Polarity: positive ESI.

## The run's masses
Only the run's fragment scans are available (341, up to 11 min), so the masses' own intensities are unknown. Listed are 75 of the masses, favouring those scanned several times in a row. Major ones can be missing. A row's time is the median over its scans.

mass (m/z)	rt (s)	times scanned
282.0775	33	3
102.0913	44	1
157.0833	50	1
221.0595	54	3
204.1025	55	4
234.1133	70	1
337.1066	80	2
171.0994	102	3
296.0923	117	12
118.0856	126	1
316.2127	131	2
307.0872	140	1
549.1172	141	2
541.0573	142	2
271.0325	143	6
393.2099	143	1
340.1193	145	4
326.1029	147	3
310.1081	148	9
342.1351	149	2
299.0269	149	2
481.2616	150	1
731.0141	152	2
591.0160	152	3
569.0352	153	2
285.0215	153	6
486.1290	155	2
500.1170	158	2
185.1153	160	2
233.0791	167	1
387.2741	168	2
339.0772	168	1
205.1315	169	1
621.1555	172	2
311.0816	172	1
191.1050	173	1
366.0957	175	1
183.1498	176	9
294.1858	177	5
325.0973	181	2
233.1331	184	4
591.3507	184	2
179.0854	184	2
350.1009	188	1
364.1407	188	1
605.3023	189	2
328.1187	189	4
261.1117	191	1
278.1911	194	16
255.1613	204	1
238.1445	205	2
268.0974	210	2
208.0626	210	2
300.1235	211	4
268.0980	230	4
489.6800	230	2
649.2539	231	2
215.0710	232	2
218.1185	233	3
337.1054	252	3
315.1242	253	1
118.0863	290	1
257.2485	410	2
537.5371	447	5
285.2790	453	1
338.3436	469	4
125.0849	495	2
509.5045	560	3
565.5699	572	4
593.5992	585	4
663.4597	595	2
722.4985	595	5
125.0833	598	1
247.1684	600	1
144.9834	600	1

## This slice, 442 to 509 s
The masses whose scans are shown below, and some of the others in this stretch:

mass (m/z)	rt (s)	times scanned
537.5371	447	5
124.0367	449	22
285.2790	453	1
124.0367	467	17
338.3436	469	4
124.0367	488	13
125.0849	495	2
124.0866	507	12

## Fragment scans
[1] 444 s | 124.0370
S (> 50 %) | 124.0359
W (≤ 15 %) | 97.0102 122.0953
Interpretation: Ion formula probably C4H7NNaO2+. This scan alone may not settle the call.

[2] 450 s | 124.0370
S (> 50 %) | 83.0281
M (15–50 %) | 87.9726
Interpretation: Ion formula probably C4H7NNaO2+. This scan alone may not settle the call.

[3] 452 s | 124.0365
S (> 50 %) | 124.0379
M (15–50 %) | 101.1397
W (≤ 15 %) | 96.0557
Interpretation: Ion formula probably C4H7NNaO2+. This scan alone may not settle the call.

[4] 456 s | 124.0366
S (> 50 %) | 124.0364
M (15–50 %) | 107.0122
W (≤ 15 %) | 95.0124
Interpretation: Ion formula probably C4H7NNaO2+. This scan alone may not settle the call.

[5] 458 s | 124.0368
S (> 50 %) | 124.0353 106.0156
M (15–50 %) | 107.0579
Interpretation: Ion formula probably C4H7NNaO2+. This scan alone may not settle the call.

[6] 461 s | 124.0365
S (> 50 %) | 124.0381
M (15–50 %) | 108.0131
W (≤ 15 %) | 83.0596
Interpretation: Ion formula probably C4H7NNaO2+. This scan alone may not settle the call.

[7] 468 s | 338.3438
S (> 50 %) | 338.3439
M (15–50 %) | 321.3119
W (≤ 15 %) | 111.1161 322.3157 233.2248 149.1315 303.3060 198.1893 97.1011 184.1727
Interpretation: Ion formula probably C22H44NO+.

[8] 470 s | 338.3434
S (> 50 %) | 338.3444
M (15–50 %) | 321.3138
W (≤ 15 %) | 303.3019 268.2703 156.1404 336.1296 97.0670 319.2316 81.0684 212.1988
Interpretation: No confident formula. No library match.

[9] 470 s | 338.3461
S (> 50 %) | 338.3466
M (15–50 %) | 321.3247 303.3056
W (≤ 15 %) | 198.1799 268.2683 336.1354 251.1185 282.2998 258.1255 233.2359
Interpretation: No confident formula. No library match.

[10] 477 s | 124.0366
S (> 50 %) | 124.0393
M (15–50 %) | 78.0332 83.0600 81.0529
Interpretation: Ion formula probably C4H7NNaO2+. This scan alone may not settle the call.

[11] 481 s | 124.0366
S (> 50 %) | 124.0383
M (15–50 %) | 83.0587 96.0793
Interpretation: Ion formula probably C4H7NNaO2+. This scan alone may not settle the call.

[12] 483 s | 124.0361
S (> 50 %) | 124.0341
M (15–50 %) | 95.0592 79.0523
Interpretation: Ion formula probably C4H7NNaO2+. This scan alone may not settle the call.

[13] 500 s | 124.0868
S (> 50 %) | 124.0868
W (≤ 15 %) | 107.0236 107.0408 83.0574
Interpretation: Ion formula probably C6H10N3+.

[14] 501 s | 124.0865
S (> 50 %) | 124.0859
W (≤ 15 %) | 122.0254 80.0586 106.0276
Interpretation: Ion formula probably C6H10N3+.

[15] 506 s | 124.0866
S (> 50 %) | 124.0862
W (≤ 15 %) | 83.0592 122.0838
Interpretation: Ion formula C6H10N3+; adduct and structure open. This scan alone may not settle the call. Estimated probability 0.98.
Peaks: 83.0592 C4H7N2+ (C2H3N lost)

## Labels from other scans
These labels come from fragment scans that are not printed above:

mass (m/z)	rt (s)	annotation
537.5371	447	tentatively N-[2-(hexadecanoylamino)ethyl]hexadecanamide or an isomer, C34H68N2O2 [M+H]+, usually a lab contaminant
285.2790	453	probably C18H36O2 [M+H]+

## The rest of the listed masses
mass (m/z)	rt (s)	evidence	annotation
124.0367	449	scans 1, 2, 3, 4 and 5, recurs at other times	tentatively C4H7NNaO2+ (perhaps background, or a peak's tail)
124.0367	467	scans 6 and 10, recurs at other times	tentatively C4H7NNaO2+ (perhaps background, or a peak's tail)
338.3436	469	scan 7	tentatively C22H44NO+
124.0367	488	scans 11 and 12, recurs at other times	tentatively C4H7NNaO2+ (perhaps background, or a peak's tail)
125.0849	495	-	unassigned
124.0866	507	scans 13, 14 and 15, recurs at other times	tentatively C6H10N3+ (perhaps background, or a peak's tail)